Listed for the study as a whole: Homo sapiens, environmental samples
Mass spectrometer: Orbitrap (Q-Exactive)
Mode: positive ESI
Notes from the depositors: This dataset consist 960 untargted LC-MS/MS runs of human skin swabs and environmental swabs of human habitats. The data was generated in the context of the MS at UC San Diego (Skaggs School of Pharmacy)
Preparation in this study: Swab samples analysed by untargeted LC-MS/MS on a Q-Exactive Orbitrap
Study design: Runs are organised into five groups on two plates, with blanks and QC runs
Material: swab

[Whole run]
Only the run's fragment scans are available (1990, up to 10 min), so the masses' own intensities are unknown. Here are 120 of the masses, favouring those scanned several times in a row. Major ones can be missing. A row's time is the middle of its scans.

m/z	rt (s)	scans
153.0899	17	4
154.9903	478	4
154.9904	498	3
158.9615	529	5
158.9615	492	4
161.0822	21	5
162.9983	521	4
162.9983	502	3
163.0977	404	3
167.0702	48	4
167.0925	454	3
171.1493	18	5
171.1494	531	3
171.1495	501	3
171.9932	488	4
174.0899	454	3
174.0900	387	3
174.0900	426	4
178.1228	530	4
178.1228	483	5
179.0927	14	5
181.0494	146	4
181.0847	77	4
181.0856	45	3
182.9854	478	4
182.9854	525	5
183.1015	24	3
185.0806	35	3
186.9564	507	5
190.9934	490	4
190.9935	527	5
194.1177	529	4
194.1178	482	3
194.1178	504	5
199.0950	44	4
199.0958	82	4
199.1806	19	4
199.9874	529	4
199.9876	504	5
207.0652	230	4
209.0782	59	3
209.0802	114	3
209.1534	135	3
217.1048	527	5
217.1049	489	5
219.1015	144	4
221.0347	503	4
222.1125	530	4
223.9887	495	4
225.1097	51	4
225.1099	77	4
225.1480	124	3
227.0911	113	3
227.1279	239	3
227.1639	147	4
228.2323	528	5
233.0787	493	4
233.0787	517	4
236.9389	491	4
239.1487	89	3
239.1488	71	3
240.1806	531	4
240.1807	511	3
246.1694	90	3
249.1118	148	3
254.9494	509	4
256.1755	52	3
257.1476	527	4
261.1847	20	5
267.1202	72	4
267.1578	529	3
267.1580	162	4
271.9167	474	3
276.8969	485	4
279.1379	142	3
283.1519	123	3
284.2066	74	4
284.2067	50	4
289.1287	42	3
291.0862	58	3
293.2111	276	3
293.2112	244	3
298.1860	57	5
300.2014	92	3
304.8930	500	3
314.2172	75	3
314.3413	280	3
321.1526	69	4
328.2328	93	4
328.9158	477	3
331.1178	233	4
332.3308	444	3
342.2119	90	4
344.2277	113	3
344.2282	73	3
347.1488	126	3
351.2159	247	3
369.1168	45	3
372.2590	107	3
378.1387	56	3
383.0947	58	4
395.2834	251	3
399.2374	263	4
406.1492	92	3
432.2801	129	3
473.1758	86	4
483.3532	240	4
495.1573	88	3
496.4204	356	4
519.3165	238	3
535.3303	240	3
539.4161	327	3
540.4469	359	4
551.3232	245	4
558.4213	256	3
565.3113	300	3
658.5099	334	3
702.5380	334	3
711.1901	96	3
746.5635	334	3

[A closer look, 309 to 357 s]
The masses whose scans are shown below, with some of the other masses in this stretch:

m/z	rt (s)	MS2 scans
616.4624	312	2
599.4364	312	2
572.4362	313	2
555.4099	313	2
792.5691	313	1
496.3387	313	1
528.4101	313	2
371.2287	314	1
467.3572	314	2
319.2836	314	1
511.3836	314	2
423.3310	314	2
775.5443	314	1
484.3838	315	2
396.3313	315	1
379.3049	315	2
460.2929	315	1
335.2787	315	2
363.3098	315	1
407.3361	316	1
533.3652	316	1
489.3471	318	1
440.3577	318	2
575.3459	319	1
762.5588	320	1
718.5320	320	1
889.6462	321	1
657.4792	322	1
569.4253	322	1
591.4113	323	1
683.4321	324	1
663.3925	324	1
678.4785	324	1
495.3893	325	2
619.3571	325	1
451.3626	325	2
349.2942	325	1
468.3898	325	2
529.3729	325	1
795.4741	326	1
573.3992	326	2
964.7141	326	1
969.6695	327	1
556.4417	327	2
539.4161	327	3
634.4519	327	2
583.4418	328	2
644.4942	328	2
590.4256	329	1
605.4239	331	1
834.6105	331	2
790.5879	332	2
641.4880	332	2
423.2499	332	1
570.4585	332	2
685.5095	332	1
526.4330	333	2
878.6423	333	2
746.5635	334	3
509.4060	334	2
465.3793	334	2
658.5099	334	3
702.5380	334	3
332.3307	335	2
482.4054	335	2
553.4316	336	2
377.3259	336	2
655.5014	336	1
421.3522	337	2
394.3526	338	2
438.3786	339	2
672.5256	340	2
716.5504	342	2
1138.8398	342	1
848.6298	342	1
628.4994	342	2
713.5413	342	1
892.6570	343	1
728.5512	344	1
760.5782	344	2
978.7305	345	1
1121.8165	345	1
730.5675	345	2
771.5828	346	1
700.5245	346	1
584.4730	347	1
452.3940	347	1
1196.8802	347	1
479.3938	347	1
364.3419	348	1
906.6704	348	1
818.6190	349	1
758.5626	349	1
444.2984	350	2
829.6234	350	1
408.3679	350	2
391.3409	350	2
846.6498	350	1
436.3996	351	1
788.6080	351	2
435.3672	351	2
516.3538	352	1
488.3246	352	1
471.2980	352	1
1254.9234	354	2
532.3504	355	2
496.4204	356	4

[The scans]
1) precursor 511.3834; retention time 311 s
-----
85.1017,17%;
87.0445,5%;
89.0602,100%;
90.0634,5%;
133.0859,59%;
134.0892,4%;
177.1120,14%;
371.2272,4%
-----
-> [M+H]+ of C26H54O9; a weak lead is CCCCCCCCCCOCCOCCOCCOCCOCCOCCOCCOCCO or something close to it. (p = 0.60). Likely class: Organooxygen compounds.
Peaks: 89.0602: C4H9O2+; 87.0445: C4H7O2+; 85.1017: C6H13+

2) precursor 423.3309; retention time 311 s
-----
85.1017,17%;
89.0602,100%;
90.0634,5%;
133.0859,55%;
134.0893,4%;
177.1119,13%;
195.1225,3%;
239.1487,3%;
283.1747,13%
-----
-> [M+H]+ of C22H46O7; a weak lead is CCCCCCCCCCOCCOCCOCCOCCOCCOCCO or something close to it. (p = 0.63). Likely class: Organooxygen compounds.
Peaks: 283.1747: C12H27O7+; 89.0602: C4H9O2+; 85.1017: C6H13+

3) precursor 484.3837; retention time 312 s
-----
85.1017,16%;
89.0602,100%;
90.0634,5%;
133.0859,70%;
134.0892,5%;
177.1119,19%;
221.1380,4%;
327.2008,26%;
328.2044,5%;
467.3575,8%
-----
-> [M+NH4]+ of C24H50O8; a weak lead is CCCCCCCCCCOCCOCCOCCOCCOCCOCCOCCO or something close to it. (p = 0.50). Likely class: Organooxygen compounds.
Peaks: 467.3575: C24H51O8+ (NH3 lost); 327.2008: C14H31O8+; 221.1380: C10H21O5+; 89.0602: C4H9O2+; 85.1017: C6H13+

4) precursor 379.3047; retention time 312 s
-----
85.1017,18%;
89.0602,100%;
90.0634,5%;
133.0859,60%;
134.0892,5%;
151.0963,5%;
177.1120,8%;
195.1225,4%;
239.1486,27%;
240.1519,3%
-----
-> Likely formula C20H42O6 ([M+H]+, ion C20H43O6+). (p = 0.98). Likely class: Organooxygen compounds.
Ranked candidates for C20H42O6 [M+H]+: 2-[2-[2-[2-(2-decoxyethoxy)ethoxy]ethoxy]ethoxy]ethanol, CCCCCCCCCCOCCOCCOCCOCCOCCO (0.43); CCCCCCCCC(C)OCCOCCOCCOCCOCCO (0.17); CCCCCCC(C)CCOCCOCCOCCOCCOCCO (0.04); none of these (0.36)
Peaks: 239.1486: C10H23O6+; 195.1225: C8H19O5+; 151.0963: C6H15O4+; 89.0602: C4H9O2+; 85.1017: C6H13+

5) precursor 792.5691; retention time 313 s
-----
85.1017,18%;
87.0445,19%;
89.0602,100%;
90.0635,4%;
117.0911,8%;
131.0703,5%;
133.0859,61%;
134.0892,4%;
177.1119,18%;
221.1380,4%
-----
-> [M+NH4]+ of C38H78O15; a weak lead is CCCCCCCCCCOCCOCCOCCOCCOCCOCCOCCOCCOCCOCCOCCOCCOCCOCCO or something close to it. (p = 0.69). Likely class: Organooxygen compounds.
Peaks: 131.0703: C6H11O3+; 117.0911: C6H13O2+; 89.0602: C4H9O2+; 87.0445: C4H7O2+; 85.1017: C6H13+

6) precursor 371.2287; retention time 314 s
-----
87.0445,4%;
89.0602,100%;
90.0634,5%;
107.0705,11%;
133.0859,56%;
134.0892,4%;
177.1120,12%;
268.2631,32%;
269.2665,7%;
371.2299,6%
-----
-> Likely Octaethylene glycol, OCCOCCOCCOCCOCCOCCOCCOCCO (C16H34O9, [M+H]+). (p = 0.89). Likely class: Organooxygen compounds.
Ranked candidates for C16H34O9 [M+H]+: Octaethylene glycol, OCCOCCOCCOCCOCCOCCOCCOCCO (0.89); none of these (0.11)
Peaks: 371.2299: C16H35O9+ precursor; 107.0705: C4H11O3+; 89.0602: C4H9O2+; 87.0445: C4H7O2+

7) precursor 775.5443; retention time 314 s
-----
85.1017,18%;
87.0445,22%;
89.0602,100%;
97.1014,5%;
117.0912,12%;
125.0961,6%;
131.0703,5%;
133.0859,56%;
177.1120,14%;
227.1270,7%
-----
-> Comes out with scan 5, and the two masses fit one molecule, C38H78O15, as [M+NH4]+ there and [M+H]+ here. The ion is then C38H79O15+.
Ranked candidates for C38H78O15 [M+H]+: CCCCCCCCCCOCCOCCOCCOCCOCCOCCOCCOCCOCCOCCOCCOCCOCCOCCO (0.37); none of these (0.63)
Peaks: 227.1270: C12H19O4+; 131.0703: C6H11O3+; 125.0961: C8H13O+; 117.0912: C6H13O2+; 97.1014: C7H13+; 89.0602: C4H9O2+; 87.0445: C4H7O2+; 85.1017: C6H13+

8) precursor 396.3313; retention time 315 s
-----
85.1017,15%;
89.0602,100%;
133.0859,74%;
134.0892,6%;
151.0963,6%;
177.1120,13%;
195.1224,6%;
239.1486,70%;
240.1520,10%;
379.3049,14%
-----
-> Elutes with scan 4, and together they fit one molecule, C20H42O6, as [M+H]+ there and [M+NH4]+ here. [M+NH4]+ of C20H42O6; a weak lead is 2-[2-[2-[2-(2-decoxyethoxy)ethoxy]ethoxy]ethoxy]ethanol, CCCCCCCCCCOCCOCCOCCOCCOCCO or something close to it. (p = 0.57).
Peaks: 379.3049: C20H43O6+ (NH3 lost); 239.1486: C10H23O6+; 195.1224: C8H19O5+; 151.0963: C6H15O4+; 89.0602: C4H9O2+; 85.1017: C6H13+

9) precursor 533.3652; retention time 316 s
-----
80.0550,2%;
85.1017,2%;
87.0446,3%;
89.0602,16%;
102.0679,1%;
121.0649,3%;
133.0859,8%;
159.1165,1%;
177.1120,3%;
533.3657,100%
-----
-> Comes out with scan 1, and the two masses fit one molecule, C26H54O9, as [M+H]+ there and [M+Na]+ here. [M+Na]+ of C26H54O9; a weak lead is CCCCCCCCCCOCCOCCOCCOCCOCCOCCOCCOCCO or something close to it. Another ion of the same compound would help confirm this. (p = 0.57).
Peaks: 533.3657: C26H54NaO9+ precursor; 159.1165: C12H15+; 121.0649: C8H9O+; 89.0602: C4H9O2+; 87.0446: C4H7O2+; 85.1017: C6H13+

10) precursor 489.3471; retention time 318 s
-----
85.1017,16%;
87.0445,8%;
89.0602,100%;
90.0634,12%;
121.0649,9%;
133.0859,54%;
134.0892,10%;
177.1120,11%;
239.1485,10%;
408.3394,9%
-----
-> Low-mass fragments fit 121.0649 C8H9O+, 89.0602 C4H9O2+, 87.0445 C4H7O2+, 85.1017 C6H13+.

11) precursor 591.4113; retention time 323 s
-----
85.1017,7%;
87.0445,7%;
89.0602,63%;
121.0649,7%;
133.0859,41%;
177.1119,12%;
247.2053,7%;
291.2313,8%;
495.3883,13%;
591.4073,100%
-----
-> Ranked ion formulas (unconfirmed): C31H59O10+ 0.73. The first would be C31H58O10 as [M+H]+. Under C31H59O10+: assigned ions: 495.3883 C26H55O8+, 291.2313 C19H31O2+, 247.2053 C17H27O+, 121.0649 C8H9O+, 89.0602 C4H9O2+, 87.0445 C4H7O2+, 85.1017 C6H13+.

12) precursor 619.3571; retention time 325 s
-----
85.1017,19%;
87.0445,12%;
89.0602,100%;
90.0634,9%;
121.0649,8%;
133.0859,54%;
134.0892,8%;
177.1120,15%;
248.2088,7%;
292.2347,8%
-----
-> Low-mass fragments fit 121.0649 C8H9O+, 89.0602 C4H9O2+, 87.0445 C4H7O2+, 85.1017 C6H13+.

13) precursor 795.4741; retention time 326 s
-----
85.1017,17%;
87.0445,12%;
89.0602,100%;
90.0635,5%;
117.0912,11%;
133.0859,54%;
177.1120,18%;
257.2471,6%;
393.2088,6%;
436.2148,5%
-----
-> Likely formula C36H74O16S ([M+H]+, ion C36H75O16S+). (p = 0.84).
Ranked candidates for C36H74O16S [M+H]+: CCCCCCCCCCCCOCCOCCOCCOCCOCCOCCOCCOCCOCCOCCOCCOCCOS(=O)(=O)O (0.44); none of these (0.56)
Peaks: 393.2088: C22H33O4S+; 257.2471: C16H33O2+; 117.0912: C6H13O2+; 89.0602: C4H9O2+; 87.0445: C4H7O2+; 85.1017: C6H13+

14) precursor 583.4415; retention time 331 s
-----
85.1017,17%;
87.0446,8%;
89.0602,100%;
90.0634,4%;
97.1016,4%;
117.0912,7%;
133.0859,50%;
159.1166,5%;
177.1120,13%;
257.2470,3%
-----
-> Likely Polidocanol, CCCCCCCCCCCCOCCOCCOCCOCCOCCOCCOCCOCCOCCO or a close isomer (C30H62O10, [M+H]+). (p = 0.83). Likely class: Organooxygen compounds.
Peaks: 159.1166: C12H15+; 117.0912: C6H13O2+; 89.0602: C4H9O2+; 87.0446: C4H7O2+; 85.1017: C6H13+

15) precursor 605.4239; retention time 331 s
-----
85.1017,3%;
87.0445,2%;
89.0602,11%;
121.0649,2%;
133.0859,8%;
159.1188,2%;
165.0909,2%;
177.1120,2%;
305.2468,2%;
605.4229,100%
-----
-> Elutes with scan 14, and together they fit one molecule, C30H62O10, as [M+H]+ there and [M+Na]+ here. The ion is then C30H62NaO10+.
Peaks: 605.4229: C30H62NaO10+ precursor; 305.2468: C20H33O2+; 165.0909: C10H13O2+; 121.0649: C8H9O+; 89.0602: C4H9O2+; 87.0445: C4H7O2+; 85.1017: C6H13+

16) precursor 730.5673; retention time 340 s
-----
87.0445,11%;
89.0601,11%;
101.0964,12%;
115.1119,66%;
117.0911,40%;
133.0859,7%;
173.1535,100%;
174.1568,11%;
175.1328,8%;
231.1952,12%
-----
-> Likely formula C37H76O12 ([M+NH4]+, ion C37H80NO12+). (p = 0.89). Likely class: Organooxygen compounds.
Ranked candidates for C37H76O12 [M+NH4]+: CCCCOCC(C)OCC(C)OCC(C)OCC(C)OCC(C)OCC(C)OCC(C)OCC(C)OCC(C)OCC(C)OCC(C)O (0.38); CCCCOC(C)COC(C)COC(C)COC(C)COC(C)COC(C)COC(C)COC(C)COC(C)COC(C)COC(C)CO (0.13); CCCCOCCCOCCCOCCCOCCCOCCCOCCCOCCCOCCCOCCCOCCCOCCCO (0.03); none of these (0.46)
Peaks: 231.1952: C13H27O3+; 175.1328: C9H19O3+; 173.1535: C10H21O2+; 117.0911: C6H13O2+; 115.1119: C7H15O+; 101.0964: C6H13O+; 89.0601: C4H9O2+; 87.0445: C4H7O2+

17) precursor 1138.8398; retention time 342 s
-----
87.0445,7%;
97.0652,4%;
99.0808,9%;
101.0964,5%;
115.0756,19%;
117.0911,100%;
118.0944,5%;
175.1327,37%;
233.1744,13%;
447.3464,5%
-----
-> Tentatively CC(O)COC(C)COC(C)COC(C)COC(C)COC(C)COC(C)COC(C)COC(C)COC(C)COC(C)COC(C)COC(C)COC(C)COC(C)COC(C)COC(C)COC(C)COC(C)CO (C57H116O20, [M+NH4]+). (p = 0.62).
Ranked candidates for C57H116O20 [M+NH4]+: CC(O)COC(C)COC(C)COC(C)COC(C)COC(C)COC(C)COC(C)COC(C)COC(C)COC(C)COC(C)COC(C)COC(C)COC(C)COC(C)COC(C)COC(C)COC(C)CO (0.62); none of these (0.38)
Peaks: 447.3464: C28H47O4+; 233.1744: C12H25O4+; 175.1327: C9H19O3+; 117.0911: C6H13O2+; 115.0756: C6H11O2+; 101.0964: C6H13O+; 99.0808: C6H11O+; 87.0445: C4H7O2+

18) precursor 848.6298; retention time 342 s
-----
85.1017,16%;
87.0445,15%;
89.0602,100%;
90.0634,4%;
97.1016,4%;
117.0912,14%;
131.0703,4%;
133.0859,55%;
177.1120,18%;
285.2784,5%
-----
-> Likely formula C42H86O15 ([M+NH4]+, ion C42H90NO15+). (p = 0.78). Likely class: Organooxygen compounds.
Ranked candidates for C42H86O15 [M+NH4]+: CCCCCCCCCCCCCCOCCOCCOCCOCCOCCOCCOCCOCCOCCOCCOCCOCCOCCOCCO (0.47); none of these (0.53)
Peaks: 285.2784: C18H37O2+; 131.0703: C6H11O3+; 117.0912: C6H13O2+; 97.1016: C7H13+; 89.0602: C4H9O2+; 87.0445: C4H7O2+; 85.1017: C6H13+

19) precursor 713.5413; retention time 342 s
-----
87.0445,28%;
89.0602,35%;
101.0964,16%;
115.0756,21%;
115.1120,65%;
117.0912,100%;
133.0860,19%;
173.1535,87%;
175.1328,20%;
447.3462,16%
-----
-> Comes out with scan 16, and together they fit one molecule, C37H76O12, as [M+NH4]+ there and [M+H]+ here. So this ion is probably C37H77O12+.
Peaks: 175.1328: C9H19O3+; 173.1535: C10H21O2+; 117.0912: C6H13O2+; 115.1120: C7H15O+; 115.0756: C6H11O2+; 101.0964: C6H13O+; 89.0602: C4H9O2+; 87.0445: C4H7O2+

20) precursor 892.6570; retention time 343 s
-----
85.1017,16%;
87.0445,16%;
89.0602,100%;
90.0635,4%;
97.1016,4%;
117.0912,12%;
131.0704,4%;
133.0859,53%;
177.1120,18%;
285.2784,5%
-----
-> [M+NH4]+ of C44H90O16; a weak lead is CCCCCCCCCCCCCCOCCOCCOCCOCCOCCOCCOCCOCCOCCOCCOCCOCCOCCOCCOCCO or something close to it. (p = 0.52).
Ranked candidates for C44H90O16 [M+NH4]+: CCCCCCCCCCCCCCOCCOCCOCCOCCOCCOCCOCCOCCOCCOCCOCCOCCOCCOCCOCCO (0.33); none of these (0.67)
Peaks: 285.2784: C18H37O2+; 131.0704: C6H11O3+; 117.0912: C6H13O2+; 97.1016: C7H13+; 89.0602: C4H9O2+; 87.0445: C4H7O2+; 85.1017: C6H13+

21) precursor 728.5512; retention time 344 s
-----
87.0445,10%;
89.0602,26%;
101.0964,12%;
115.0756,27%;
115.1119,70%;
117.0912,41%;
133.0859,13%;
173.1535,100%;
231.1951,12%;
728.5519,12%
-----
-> Ion formula probably C37H78NO12+. Another ion of the same compound would help confirm this. (p = 0.63).
Peaks: 728.5519: C37H78NO12+ precursor; 231.1951: C13H27O3+; 173.1535: C10H21O2+; 117.0912: C6H13O2+; 115.1119: C7H15O+; 115.0756: C6H11O2+; 101.0964: C6H13O+; 89.0602: C4H9O2+; 87.0445: C4H7O2+

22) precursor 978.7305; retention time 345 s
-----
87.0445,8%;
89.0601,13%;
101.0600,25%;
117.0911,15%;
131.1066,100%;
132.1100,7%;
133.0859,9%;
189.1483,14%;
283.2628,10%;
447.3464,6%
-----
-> Likely formula C49H100O17 ([M+NH4]+, ion C49H104NO17+). A better scan would help confirm this. (p = 0.76).
Peaks: 447.3464: C28H47O4+; 283.2628: C18H35O2+; 189.1483: C10H21O3+; 131.1066: C7H15O2+; 117.0911: C6H13O2+; 101.0600: C5H9O2+; 89.0601: C4H9O2+; 87.0445: C4H7O2+

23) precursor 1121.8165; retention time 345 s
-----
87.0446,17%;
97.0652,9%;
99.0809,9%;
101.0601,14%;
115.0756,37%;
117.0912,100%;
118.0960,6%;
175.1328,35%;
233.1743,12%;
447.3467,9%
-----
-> Appears at about the same time as scan 17, and the two masses fit one molecule, C57H116O20, as [M+NH4]+ there and [M+H]+ here. That would make the ion C57H117O20+.
Peaks: 447.3467: C28H47O4+; 233.1743: C12H25O4+; 175.1328: C9H19O3+; 117.0912: C6H13O2+; 115.0756: C6H11O2+; 101.0601: C5H9O2+; 99.0809: C6H11O+; 97.0652: C6H9O+; 87.0446: C4H7O2+

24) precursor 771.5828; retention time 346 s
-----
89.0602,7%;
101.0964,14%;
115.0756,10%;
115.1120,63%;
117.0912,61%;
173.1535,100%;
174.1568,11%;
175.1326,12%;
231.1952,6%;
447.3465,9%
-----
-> Likely formula C40H82O13 ([M+H]+, ion C40H83O13+). (p = 0.81). Likely class: Organooxygen compounds.
Ranked candidates for C40H82O13 [M+H]+: CCCCOC(C)COC(C)COC(C)COC(C)COC(C)COC(C)COC(C)COC(C)COC(C)COC(C)COC(C)COC(C)CO (0.16); CCCCOCC(C)OCC(C)OCC(C)OCC(C)OCC(C)OCC(C)OCC(C)OCC(C)OCC(C)OCC(C)OCC(C)OCC(C)O (0.15); CCCCOCCCOCCCOCCCOCCCOCCCOCCCOCCCOCCCOCCCOCCCOCCCOCCCO (0.04); none of these (0.65)
Peaks: 231.1952: C13H27O3+; 175.1326: C9H19O3+; 173.1535: C10H21O2+; 117.0912: C6H13O2+; 115.1120: C7H15O+; 115.0756: C6H11O2+; 101.0964: C6H13O+; 89.0602: C4H9O2+

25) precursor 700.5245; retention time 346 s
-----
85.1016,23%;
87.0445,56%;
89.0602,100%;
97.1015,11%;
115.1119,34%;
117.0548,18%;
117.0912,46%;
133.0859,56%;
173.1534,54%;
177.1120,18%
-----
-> Low-mass fragments fit 117.0912 C6H13O2+, 117.0548 C5H9O3+, 115.1119 C7H15O+, 97.1015 C7H13+, 89.0602 C4H9O2+, 87.0445 C4H7O2+, 85.1016 C6H13+.

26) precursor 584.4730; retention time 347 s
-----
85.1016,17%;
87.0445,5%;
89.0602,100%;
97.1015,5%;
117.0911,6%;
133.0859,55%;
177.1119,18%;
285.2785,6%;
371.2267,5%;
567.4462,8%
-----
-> [M+NH4]+ of C30H62O9; a weak lead is CCCCCCCCCCCCCCOCCOCCOCCOCCOCCOCCOCCOCCO or something close to it. (p = 0.65).
Peaks: 567.4462: C30H63O9+ (NH3 lost); 371.2267: C16H35O9+; 285.2785: C18H37O2+; 117.0911: C6H13O2+; 97.1015: C7H13+; 89.0602: C4H9O2+; 87.0445: C4H7O2+; 85.1016: C6H13+

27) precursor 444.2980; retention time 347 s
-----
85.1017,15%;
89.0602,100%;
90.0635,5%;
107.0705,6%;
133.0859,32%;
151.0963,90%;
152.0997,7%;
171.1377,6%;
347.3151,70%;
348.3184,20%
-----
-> Likely 2-[2-(2-tetradecoxyethoxy)ethoxy]ethyl hydrogen sulfate, CCCCCCCCCCCCCCOCCOCCOCCOS(=O)(=O)O or a close isomer (C20H42O7S, [M+NH4]+). (p = 0.72).
Peaks: 347.3151: C20H43O4+ (H3NO3S lost); 171.1377: C10H19O2+; 151.0963: C6H15O4+; 107.0705: C4H11O3+; 89.0602: C4H9O2+; 85.1017: C6H13+

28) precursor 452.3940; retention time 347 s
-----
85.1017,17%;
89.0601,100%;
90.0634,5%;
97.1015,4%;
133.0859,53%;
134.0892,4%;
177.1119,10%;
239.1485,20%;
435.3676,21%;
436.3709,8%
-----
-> [M+NH4]+ of C24H50O6; a weak lead is CCCCCCCCCCCCCCOCCOCCOCCOCCOCCO or something close to it. (p = 0.55).
Peaks: 435.3676: C24H51O6+ (NH3 lost); 239.1485: C10H23O6+; 97.1015: C7H13+; 85.1017: C6H13+

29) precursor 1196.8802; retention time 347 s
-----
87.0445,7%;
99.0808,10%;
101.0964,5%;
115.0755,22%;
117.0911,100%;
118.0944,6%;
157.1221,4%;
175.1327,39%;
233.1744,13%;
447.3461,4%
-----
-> Tentatively CC(O)COC(C)COC(C)COC(C)COC(C)COC(C)COC(C)COC(C)COC(C)COC(C)COC(C)COC(C)COC(C)COC(C)COC(C)COC(C)COC(C)COC(C)COC(C)COC(C)CO (C60H122O21, [M+NH4]+). (p = 0.66).
Ranked candidates for C60H122O21 [M+NH4]+: CC(O)COC(C)COC(C)COC(C)COC(C)COC(C)COC(C)COC(C)COC(C)COC(C)COC(C)COC(C)COC(C)COC(C)COC(C)COC(C)COC(C)COC(C)COC(C)COC(C)CO (0.66); none of these (0.34)
Peaks: 447.3461: C28H47O4+; 233.1744: C12H25O4+; 175.1327: C9H19O3+; 157.1221: C9H17O2+; 117.0911: C6H13O2+; 115.0755: C6H11O2+; 101.0964: C6H13O+; 99.0808: C6H11O+; 87.0445: C4H7O2+

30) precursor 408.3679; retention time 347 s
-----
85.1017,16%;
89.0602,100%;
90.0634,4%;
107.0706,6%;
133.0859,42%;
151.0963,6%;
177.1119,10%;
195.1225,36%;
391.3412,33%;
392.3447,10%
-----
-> [M+NH4]+ of C22H46O5; a weak lead is 2-[2-[2-(2-tetradecoxyethoxy)ethoxy]ethoxy]ethanol, CCCCCCCCCCCCCCOCCOCCOCCOCCO or something close to it. (p = 0.69). Likely class: Organooxygen compounds.
Peaks: 391.3412: C22H47O5+ (NH3 lost); 195.1225: C8H19O5+; 151.0963: C6H15O4+; 107.0706: C4H11O3+; 85.1017: C6H13+

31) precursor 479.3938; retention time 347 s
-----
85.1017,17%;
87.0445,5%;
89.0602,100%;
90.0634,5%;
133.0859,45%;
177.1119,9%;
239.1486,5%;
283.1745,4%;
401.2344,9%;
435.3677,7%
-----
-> [M+H]+ of C26H54O7; a weak lead is 3,6,9,12,15,18-Hexaoxadotriacontan-1-ol, CCCCCCCCCCCCCCOCCOCCOCCOCCOCCOCCO or something close to it. (p = 0.57).
Peaks: 435.3677: C24H51O6+ (C2H4O lost); 239.1486: C10H23O6+; 87.0445: C4H7O2+; 85.1017: C6H13+

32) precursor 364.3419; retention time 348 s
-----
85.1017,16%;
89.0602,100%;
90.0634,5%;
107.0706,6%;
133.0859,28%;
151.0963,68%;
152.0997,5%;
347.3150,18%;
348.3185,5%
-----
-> [M+NH4]+ of C20H42O4; a weak lead is 2-[2-(2-tetradecoxyethoxy)ethoxy]ethanol, CCCCCCCCCCCCCCOCCOCCOCCO or something close to it. (p = 0.61). Likely class: Organooxygen compounds.
Peaks: 347.3150: C20H43O4+ (NH3 lost); 151.0963: C6H15O4+; 107.0706: C4H11O3+; 85.1017: C6H13+

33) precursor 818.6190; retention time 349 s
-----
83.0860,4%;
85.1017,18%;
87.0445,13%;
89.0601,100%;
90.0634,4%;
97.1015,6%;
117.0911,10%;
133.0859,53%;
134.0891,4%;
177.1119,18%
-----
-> [M+NH4]+ of C41H84O14; a weak lead is CCCCCCCCCCCCCCCOCCOCCOCCOCCOCCOCCOCCOCCOCCOCCOCCOCCOCCO or something close to it. (p = 0.50).
Peaks: 117.0911: C6H13O2+; 97.1015: C7H13+; 89.0601: C4H9O2+; 87.0445: C4H7O2+; 85.1017: C6H13+; 83.0860: C6H11+

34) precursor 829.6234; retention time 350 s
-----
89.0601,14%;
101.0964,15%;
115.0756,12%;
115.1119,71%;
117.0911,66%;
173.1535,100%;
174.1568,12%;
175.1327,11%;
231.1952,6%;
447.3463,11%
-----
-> Ion formula probably C43H89O14+. Another ion of the same compound would help confirm this. (p = 0.74).
Peaks: 447.3463: C28H47O4+; 231.1952: C13H27O3+; 175.1327: C9H19O3+; 173.1535: C10H21O2+; 117.0911: C6H13O2+; 115.1119: C7H15O+; 115.0756: C6H11O2+; 101.0964: C6H13O+; 89.0601: C4H9O2+

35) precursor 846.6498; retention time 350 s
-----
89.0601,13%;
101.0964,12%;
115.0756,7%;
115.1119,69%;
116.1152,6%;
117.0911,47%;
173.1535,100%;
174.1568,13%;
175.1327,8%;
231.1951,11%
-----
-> Likely formula C43H88O14 ([M+NH4]+, ion C43H92NO14+). (p = 0.83). Likely class: Organooxygen compounds.
Ranked candidates for C43H88O14 [M+NH4]+: CCCCOCC(C)OCC(C)OCC(C)OCC(C)OCC(C)OCC(C)OCC(C)OCC(C)OCC(C)OCC(C)OCC(C)OCC(C)OCC(C)O (in silico) (0.17); CCCCOC(C)COC(C)COC(C)COC(C)COC(C)COC(C)COC(C)COC(C)COC(C)COC(C)COC(C)COC(C)COC(C)CO (0.09); none of these (0.74)
Peaks: 231.1951: C13H27O3+; 175.1327: C9H19O3+; 173.1535: C10H21O2+; 117.0911: C6H13O2+; 115.1119: C7H15O+; 115.0756: C6H11O2+; 101.0964: C6H13O+; 89.0601: C4H9O2+

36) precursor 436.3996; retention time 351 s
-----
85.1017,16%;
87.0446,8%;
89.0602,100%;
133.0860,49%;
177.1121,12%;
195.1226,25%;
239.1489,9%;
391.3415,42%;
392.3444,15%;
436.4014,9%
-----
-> [M+NH4]+ of C24H50O5; a weak lead is 2-[2-[2-(2-hexadecoxyethoxy)ethoxy]ethoxy]ethanol, CCCCCCCCCCCCCCCCOCCOCCOCCOCCO or something close to it. (p = 0.50).
Peaks: 436.4014: C24H54NO5+ precursor; 391.3415: C22H47O5+ (C2H7N lost); 195.1226: C8H19O5+; 87.0446: C4H7O2+; 85.1017: C6H13+

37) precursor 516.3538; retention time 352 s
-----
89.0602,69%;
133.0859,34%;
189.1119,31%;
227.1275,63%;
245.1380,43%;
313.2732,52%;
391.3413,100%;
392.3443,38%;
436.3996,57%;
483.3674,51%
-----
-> Mass differences fit C8H13NO5 to 313.2732. Low-mass fragments fit 89.0602 C4H9O2+. Ranked ion formulas (unconfirmed): C27H50NO8+ 0.32.

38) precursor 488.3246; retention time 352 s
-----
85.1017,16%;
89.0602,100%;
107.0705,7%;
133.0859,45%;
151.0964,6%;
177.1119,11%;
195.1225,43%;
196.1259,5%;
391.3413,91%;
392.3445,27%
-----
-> Likely CCCCCCCCCCCCCCOCCOCCOCCOCCOS(=O)(=O)O or a close isomer (C22H46O8S, [M+NH4]+). (p = 0.74).
Peaks: 391.3413: C22H47O5+ (H3NO3S lost); 195.1225: C8H19O5+; 151.0964: C6H15O4+; 107.0705: C4H11O3+; 89.0602: C4H9O2+; 85.1017: C6H13+

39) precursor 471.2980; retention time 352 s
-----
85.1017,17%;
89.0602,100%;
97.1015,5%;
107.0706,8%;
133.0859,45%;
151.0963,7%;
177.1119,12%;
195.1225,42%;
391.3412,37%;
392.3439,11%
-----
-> Appears at about the same time as scan 38, and the two masses fit one molecule, C22H46O8S, as [M+NH4]+ there and [M+H]+ here. [M+H]+ of C22H46O8S; a weak lead is CCCCCCCCCCCCCCOCCOCCOCCOCCOS(=O)(=O)O or something close to it. (p = 0.53). Likely class: Organic sulfuric acids and derivatives.
Peaks: 391.3412: C22H47O5+ (SO3 lost); 195.1225: C8H19O5+; 151.0963: C6H15O4+; 107.0706: C4H11O3+; 97.1015: C7H13+; 89.0602: C4H9O2+; 85.1017: C6H13+

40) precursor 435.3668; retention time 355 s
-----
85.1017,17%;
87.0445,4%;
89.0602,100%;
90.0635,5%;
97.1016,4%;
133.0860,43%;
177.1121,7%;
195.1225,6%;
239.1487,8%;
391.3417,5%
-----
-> Comes out with scan 28, and the two masses fit one molecule, C24H50O6, as [M+NH4]+ there and [M+H]+ here. [M+H]+ of C24H50O6; a weak lead is CCCCCCCCCCCCCCOCCOCCOCCOCCOCCO or something close to it. (p = 0.57).
Peaks: 391.3417: C22H47O5+ (C2H4O lost); 239.1487: C10H23O6+; 195.1225: C8H19O5+; 97.1016: C7H13+; 85.1017: C6H13+

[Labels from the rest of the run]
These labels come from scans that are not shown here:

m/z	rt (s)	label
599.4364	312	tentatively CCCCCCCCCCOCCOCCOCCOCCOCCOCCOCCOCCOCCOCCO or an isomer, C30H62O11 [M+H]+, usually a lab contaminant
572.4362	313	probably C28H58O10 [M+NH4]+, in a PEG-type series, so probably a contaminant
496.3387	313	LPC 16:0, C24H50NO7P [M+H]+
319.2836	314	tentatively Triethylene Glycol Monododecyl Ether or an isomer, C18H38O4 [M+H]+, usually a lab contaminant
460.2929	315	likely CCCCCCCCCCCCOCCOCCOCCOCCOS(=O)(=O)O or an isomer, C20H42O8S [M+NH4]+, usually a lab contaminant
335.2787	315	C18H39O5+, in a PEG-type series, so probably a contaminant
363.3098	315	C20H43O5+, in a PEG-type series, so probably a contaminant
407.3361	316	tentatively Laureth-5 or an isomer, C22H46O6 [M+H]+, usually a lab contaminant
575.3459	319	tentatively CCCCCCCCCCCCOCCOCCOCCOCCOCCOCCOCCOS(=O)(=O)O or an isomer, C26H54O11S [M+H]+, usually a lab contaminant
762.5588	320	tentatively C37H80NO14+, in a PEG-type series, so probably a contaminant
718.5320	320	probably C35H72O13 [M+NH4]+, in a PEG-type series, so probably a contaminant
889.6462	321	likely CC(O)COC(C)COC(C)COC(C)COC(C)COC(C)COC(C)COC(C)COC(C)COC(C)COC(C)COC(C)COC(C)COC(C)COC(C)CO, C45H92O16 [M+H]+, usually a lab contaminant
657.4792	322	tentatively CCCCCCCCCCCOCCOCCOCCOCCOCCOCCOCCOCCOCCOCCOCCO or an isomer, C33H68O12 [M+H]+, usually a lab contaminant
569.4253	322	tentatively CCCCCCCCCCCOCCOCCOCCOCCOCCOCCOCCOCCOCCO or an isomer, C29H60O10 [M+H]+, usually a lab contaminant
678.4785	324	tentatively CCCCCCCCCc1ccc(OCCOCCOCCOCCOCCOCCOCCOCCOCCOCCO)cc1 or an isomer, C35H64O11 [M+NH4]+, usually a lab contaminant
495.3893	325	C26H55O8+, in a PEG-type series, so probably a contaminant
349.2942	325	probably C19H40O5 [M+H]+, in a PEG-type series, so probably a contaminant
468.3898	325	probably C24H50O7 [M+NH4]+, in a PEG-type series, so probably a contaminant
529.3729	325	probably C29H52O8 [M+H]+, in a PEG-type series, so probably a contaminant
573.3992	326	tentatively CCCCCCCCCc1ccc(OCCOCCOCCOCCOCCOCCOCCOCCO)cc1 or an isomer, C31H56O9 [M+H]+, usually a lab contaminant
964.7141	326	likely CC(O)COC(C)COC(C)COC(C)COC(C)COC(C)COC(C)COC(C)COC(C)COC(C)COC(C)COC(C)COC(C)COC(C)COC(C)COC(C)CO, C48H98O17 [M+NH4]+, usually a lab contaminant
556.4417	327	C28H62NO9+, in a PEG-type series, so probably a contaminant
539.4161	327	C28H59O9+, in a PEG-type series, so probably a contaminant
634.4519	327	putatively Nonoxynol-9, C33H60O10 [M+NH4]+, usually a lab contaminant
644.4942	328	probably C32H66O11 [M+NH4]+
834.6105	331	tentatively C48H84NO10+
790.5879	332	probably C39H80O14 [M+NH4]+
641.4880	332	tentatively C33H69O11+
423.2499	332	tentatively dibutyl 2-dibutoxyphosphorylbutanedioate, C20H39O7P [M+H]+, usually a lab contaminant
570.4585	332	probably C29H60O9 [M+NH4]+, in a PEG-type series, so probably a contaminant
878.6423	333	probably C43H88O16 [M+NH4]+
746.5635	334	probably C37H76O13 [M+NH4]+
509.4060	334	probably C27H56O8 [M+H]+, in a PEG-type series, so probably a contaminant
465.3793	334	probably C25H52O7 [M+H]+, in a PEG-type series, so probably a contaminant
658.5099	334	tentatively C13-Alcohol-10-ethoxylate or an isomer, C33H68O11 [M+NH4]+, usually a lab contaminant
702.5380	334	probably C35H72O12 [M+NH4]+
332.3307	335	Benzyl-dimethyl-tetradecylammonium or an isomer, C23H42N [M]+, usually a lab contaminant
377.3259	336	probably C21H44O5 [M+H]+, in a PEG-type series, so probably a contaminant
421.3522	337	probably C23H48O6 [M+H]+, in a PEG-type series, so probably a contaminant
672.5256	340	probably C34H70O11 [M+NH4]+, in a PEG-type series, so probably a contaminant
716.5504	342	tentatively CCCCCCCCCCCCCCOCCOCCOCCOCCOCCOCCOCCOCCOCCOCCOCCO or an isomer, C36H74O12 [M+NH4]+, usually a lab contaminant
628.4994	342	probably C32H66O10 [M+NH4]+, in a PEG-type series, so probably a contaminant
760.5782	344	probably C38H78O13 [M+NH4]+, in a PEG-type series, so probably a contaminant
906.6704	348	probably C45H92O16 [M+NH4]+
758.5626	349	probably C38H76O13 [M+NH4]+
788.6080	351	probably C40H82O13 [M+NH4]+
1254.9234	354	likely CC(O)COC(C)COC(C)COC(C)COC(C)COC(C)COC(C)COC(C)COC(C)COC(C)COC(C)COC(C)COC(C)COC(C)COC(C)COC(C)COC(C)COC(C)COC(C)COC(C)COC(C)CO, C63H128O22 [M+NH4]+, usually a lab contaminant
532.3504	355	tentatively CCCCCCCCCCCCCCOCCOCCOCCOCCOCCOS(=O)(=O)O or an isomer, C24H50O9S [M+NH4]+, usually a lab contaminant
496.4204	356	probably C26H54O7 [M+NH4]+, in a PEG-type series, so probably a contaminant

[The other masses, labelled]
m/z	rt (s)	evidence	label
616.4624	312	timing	probably [M+NH4]+ of the molecule that gives 599.4364 (tentatively CCCCCCCCCCOCCOCCOCCOCCOCCOCCOCCOCCOCCOCCO or an isomer), usually a lab contaminant
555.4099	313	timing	probably [M+H]+ of the molecule that gives 572.4362 (C28H58O10), in a PEG-type series, so probably a contaminant
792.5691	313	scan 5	tentatively CCCCCCCCCCOCCOCCOCCOCCOCCOCCOCCOCCOCCOCCOCCOCCOCCOCCO or an isomer, C38H78O15 [M+NH4]+, usually a lab contaminant
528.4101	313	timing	probably [M+NH4]+ of the molecule that gives 511.3836 (tentatively CCCCCCCCCCOCCOCCOCCOCCOCCOCCOCCOCCO or an isomer), usually a lab contaminant
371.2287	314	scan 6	likely Octaethylene glycol, C16H34O9 [M+H]+, usually a lab contaminant
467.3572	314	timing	probably [M+H]+ of the molecule that gives 484.3838 (tentatively CCCCCCCCCCOCCOCCOCCOCCOCCOCCOCCO or an isomer), usually a lab contaminant
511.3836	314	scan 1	tentatively CCCCCCCCCCOCCOCCOCCOCCOCCOCCOCCOCCO or an isomer, C26H54O9 [M+H]+, usually a lab contaminant
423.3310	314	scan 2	tentatively CCCCCCCCCCOCCOCCOCCOCCOCCOCCO or an isomer, C22H46O7 [M+H]+, usually a lab contaminant
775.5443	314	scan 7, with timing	probably [M+H]+ of the molecule that gives 792.5691 (C38H78O15), usually a lab contaminant
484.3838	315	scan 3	tentatively CCCCCCCCCCOCCOCCOCCOCCOCCOCCOCCO or an isomer, C24H50O8 [M+NH4]+, usually a lab contaminant
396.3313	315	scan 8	tentatively 2-[2-[2-[2-(2-decoxyethoxy)ethoxy]ethoxy]ethoxy]ethanol or an isomer, C20H42O6 [M+NH4]+, usually a lab contaminant
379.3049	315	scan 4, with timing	probably [M+H]+ of the molecule that gives 396.3313 (C20H42O6), usually a lab contaminant
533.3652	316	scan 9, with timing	probably [M+Na]+ of the molecule that gives 511.3836 (tentatively CCCCCCCCCCOCCOCCOCCOCCOCCOCCOCCOCCO or an isomer), usually a lab contaminant
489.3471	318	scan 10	unknown
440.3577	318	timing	probably [M+NH4]+ of the molecule that gives 423.3310 (tentatively CCCCCCCCCCOCCOCCOCCOCCOCCOCCO or an isomer), usually a lab contaminant
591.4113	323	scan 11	unknown
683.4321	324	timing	probably [M+Na]+ of the molecule that gives 678.4785 (C35H64O11), usually a lab contaminant
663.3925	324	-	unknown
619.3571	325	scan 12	unknown
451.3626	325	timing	probably [M+H]+ of the molecule that gives 468.3898 (C24H50O7), in a PEG-type series, so probably a contaminant
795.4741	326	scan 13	probably C36H74O16S [M+H]+
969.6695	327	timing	probably [M+Na]+ of the molecule that gives 964.7141 (C48H98O17), usually a lab contaminant
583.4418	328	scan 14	likely Polidocanol or an isomer, C30H62O10 [M+H]+, usually a lab contaminant
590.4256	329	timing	probably [M+NH4]+ of the molecule that gives 573.3992 (tentatively CCCCCCCCCc1ccc(OCCOCCOCCOCCOCCOCCOCCOCCO)cc1 or an isomer), usually a lab contaminant
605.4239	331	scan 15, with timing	probably [M+Na]+ of the molecule that gives 583.4418 (likely Polidocanol or an isomer), usually a lab contaminant
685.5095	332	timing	probably [M+H]+ of the molecule that gives 702.5380 (C35H72O12)
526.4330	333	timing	probably [M+NH4]+ of the molecule that gives 509.4060 (C27H56O8), in a PEG-type series, so probably a contaminant
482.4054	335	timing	probably [M+NH4]+ of the molecule that gives 465.3793 (C25H52O7), in a PEG-type series, so probably a contaminant
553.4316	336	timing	probably [M+H]+ of the molecule that gives 570.4585 (C29H60O9), in a PEG-type series, so probably a contaminant
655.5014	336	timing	probably [M+H]+ of the molecule that gives 672.5256 (C34H70O11), in a PEG-type series, so probably a contaminant
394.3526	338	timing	probably [M+NH4]+ of the molecule that gives 377.3259 (C21H44O5), in a PEG-type series, so probably a contaminant
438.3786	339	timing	probably [M+NH4]+ of the molecule that gives 421.3522 (C23H48O6), in a PEG-type series, so probably a contaminant
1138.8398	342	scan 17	tentatively CC(O)COC(C)COC(C)COC(C)COC(C)COC(C)COC(C)COC(C)COC(C)COC(C)COC(C)COC(C)COC(C)COC(C)COC(C)COC(C)COC(C)COC(C)COC(C)CO, C57H116O20 [M+NH4]+, usually a lab contaminant
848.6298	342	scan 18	probably C42H86O15 [M+NH4]+, in a PEG-type series, so probably a contaminant
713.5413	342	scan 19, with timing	probably [M+H]+ of the molecule that gives 730.5675 (C37H76O12)
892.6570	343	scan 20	tentatively CCCCCCCCCCCCCCOCCOCCOCCOCCOCCOCCOCCOCCOCCOCCOCCOCCOCCOCCOCCO or an isomer, C44H90O16 [M+NH4]+, usually a lab contaminant
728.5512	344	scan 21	tentatively C37H78NO12+
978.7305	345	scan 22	probably C49H100O17 [M+NH4]+
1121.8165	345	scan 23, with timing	probably [M+H]+ of the molecule that gives 1138.8398 (C57H116O20), usually a lab contaminant
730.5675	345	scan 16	probably C37H76O12 [M+NH4]+
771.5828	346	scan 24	probably C40H82O13 [M+H]+
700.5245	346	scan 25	unknown
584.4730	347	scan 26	tentatively CCCCCCCCCCCCCCOCCOCCOCCOCCOCCOCCOCCOCCO or an isomer, C30H62O9 [M+NH4]+, usually a lab contaminant
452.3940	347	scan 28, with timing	probably [M+NH4]+ of the molecule that gives 435.3672 (tentatively CCCCCCCCCCCCCCOCCOCCOCCOCCOCCO or an isomer), usually a lab contaminant
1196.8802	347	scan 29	tentatively CC(O)COC(C)COC(C)COC(C)COC(C)COC(C)COC(C)COC(C)COC(C)COC(C)COC(C)COC(C)COC(C)COC(C)COC(C)COC(C)COC(C)COC(C)COC(C)COC(C)CO, C60H122O21 [M+NH4]+, usually a lab contaminant
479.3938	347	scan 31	tentatively 3,6,9,12,15,18-Hexaoxadotriacontan-1-ol or an isomer, C26H54O7 [M+H]+, usually a lab contaminant
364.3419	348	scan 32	tentatively 2-[2-(2-tetradecoxyethoxy)ethoxy]ethanol or an isomer, C20H42O4 [M+NH4]+, usually a lab contaminant
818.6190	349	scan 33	tentatively CCCCCCCCCCCCCCCOCCOCCOCCOCCOCCOCCOCCOCCOCCOCCOCCOCCOCCO or an isomer, C41H84O14 [M+NH4]+, usually a lab contaminant
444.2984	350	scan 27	likely 2-[2-(2-tetradecoxyethoxy)ethoxy]ethyl hydrogen sulfate or an isomer, C20H42O7S [M+NH4]+, usually a lab contaminant
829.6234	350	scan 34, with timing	probably [M+H]+ of the molecule that gives 846.6498 (C43H88O14)
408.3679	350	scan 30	tentatively 2-[2-[2-(2-tetradecoxyethoxy)ethoxy]ethoxy]ethanol or an isomer, C22H46O5 [M+NH4]+, usually a lab contaminant
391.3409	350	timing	probably [M+H]+ of the molecule that gives 408.3679 (C22H46O5), usually a lab contaminant
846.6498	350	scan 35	probably C43H88O14 [M+NH4]+
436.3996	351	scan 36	tentatively 2-[2-[2-(2-hexadecoxyethoxy)ethoxy]ethoxy]ethanol or an isomer, C24H50O5 [M+NH4]+, usually a lab contaminant
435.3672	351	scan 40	tentatively CCCCCCCCCCCCCCOCCOCCOCCOCCOCCO or an isomer, C24H50O6 [M+H]+, usually a lab contaminant
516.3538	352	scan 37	unknown
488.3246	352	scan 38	likely CCCCCCCCCCCCCCOCCOCCOCCOCCOS(=O)(=O)O or an isomer, C22H46O8S [M+NH4]+, usually a lab contaminant
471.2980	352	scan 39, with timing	probably [M+H]+ of the molecule that gives 488.3246 (likely CCCCCCCCCCCCCCOCCOCCOCCOCCOS(=O)(=O)O or an isomer), usually a lab contaminant

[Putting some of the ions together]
- At 312 s, 2 masses probably come from one molecule, tentatively CCCCCCCCCCOCCOCCOCCOCCOCCOCCOCCOCCOCCOCCO or an isomer (C30H62O11), usually a lab contaminant: 599.4364 [M+H]+ and 616.4624 [M+NH4]+.
- At 313 s, 2 masses probably come from one molecule, C28H58O10, in a PEG-type series, so probably a contaminant: 572.4362 [M+NH4]+ and 555.4099 [M+H]+.
- At 313 s, 2 masses probably come from one molecule, tentatively CCCCCCCCCCOCCOCCOCCOCCOCCOCCOCCOCCOCCOCCOCCOCCOCCOCCO or an isomer (C38H78O15), usually a lab contaminant: 792.5691 [M+NH4]+ and 775.5443 [M+H]+.
- At 314 s, 3 masses probably come from one molecule, tentatively CCCCCCCCCCOCCOCCOCCOCCOCCOCCOCCOCCO or an isomer (C26H54O9), usually a lab contaminant: 511.3836 [M+H]+, 533.3652 [M+Na]+ and 528.4101 [M+NH4]+.
- At 314 s, 2 masses probably come from one molecule, tentatively CCCCCCCCCCOCCOCCOCCOCCOCCOCCO or an isomer (C22H46O7), usually a lab contaminant: 423.3310 [M+H]+ and 440.3577 [M+NH4]+.
- At 315 s, 2 masses probably come from one molecule, tentatively CCCCCCCCCCOCCOCCOCCOCCOCCOCCOCCO or an isomer (C24H50O8), usually a lab contaminant: 484.3838 [M+NH4]+ and 467.3572 [M+H]+.
- At 315 s, 2 masses probably come from one molecule, tentatively 2-[2-[2-[2-(2-decoxyethoxy)ethoxy]ethoxy]ethoxy]ethanol or an isomer (C20H42O6), usually a lab contaminant: 396.3313 [M+NH4]+ and 379.3049 [M+H]+.
- At 324 s, 2 masses probably come from one molecule, tentatively CCCCCCCCCc1ccc(OCCOCCOCCOCCOCCOCCOCCOCCOCCOCCO)cc1 or an isomer (C35H64O11), usually a lab contaminant: 678.4785 [M+NH4]+ and 683.4321 [M+Na]+.
- At 325 s, 2 masses probably come from one molecule, C24H50O7, in a PEG-type series, so probably a contaminant: 468.3898 [M+NH4]+ and 451.3626 [M+H]+.
- At 326 s, 2 masses probably come from one molecule, tentatively CCCCCCCCCc1ccc(OCCOCCOCCOCCOCCOCCOCCOCCO)cc1 or an isomer (C31H56O9), usually a lab contaminant: 573.3992 [M+H]+ and 590.4256 [M+NH4]+.
- At 326 s, 2 masses probably come from one molecule, likely CC(O)COC(C)COC(C)COC(C)COC(C)COC(C)COC(C)COC(C)COC(C)COC(C)COC(C)COC(C)COC(C)COC(C)COC(C)COC(C)CO (C48H98O17), usually a lab contaminant: 964.7141 [M+NH4]+ and 969.6695 [M+Na]+.
- At 328 s, 2 masses probably come from one molecule, likely Polidocanol or an isomer (C30H62O10), usually a lab contaminant: 583.4418 [M+H]+ and 605.4239 [M+Na]+.
- At 332 s, 2 masses probably come from one molecule, C29H60O9, in a PEG-type series, so probably a contaminant: 570.4585 [M+NH4]+ and 553.4316 [M+H]+.
- At 334 s, 2 masses probably come from one molecule, C27H56O8, in a PEG-type series, so probably a contaminant: 509.4060 [M+H]+ and 526.4330 [M+NH4]+.
- At 334 s, 2 masses probably come from one molecule, C25H52O7, in a PEG-type series, so probably a contaminant: 465.3793 [M+H]+ and 482.4054 [M+NH4]+.
- At 334 s, 2 masses probably come from one molecule, C35H72O12: 702.5380 [M+NH4]+ and 685.5095 [M+H]+.
- At 336 s, 2 masses probably come from one molecule, C21H44O5, in a PEG-type series, so probably a contaminant: 377.3259 [M+H]+ and 394.3526 [M+NH4]+.
- At 337 s, 2 masses probably come from one molecule, C23H48O6, in a PEG-type series, so probably a contaminant: 421.3522 [M+H]+ and 438.3786 [M+NH4]+.
- At 340 s, 2 masses probably come from one molecule, C34H70O11, in a PEG-type series, so probably a contaminant: 672.5256 [M+NH4]+ and 655.5014 [M+H]+.
- At 342 s, 2 masses probably come from one molecule, tentatively CC(O)COC(C)COC(C)COC(C)COC(C)COC(C)COC(C)COC(C)COC(C)COC(C)COC(C)COC(C)COC(C)COC(C)COC(C)COC(C)COC(C)COC(C)COC(C)CO (C57H116O20), usually a lab contaminant: 1138.8398 [M+NH4]+ and 1121.8165 [M+H]+.
- At 345 s, 2 masses probably come from one molecule, C37H76O12: 730.5675 [M+NH4]+ and 713.5413 [M+H]+.
- At 350 s, 2 masses probably come from one molecule, tentatively 2-[2-[2-(2-tetradecoxyethoxy)ethoxy]ethoxy]ethanol or an isomer (C22H46O5), usually a lab contaminant: 408.3679 [M+NH4]+ and 391.3409 [M+H]+.
- At 350 s, 2 masses probably come from one molecule, C43H88O14: 846.6498 [M+NH4]+ and 829.6234 [M+H]+.
- At 351 s, 2 masses probably come from one molecule, tentatively CCCCCCCCCCCCCCOCCOCCOCCOCCOCCO or an isomer (C24H50O6), usually a lab contaminant: 435.3672 [M+H]+ and 452.3940 [M+NH4]+.
- At 352 s, 2 masses probably come from one molecule, likely CCCCCCCCCCCCCCOCCOCCOCCOCCOS(=O)(=O)O or an isomer (C22H46O8S), usually a lab contaminant: 488.3246 [M+NH4]+ and 471.2980 [M+H]+.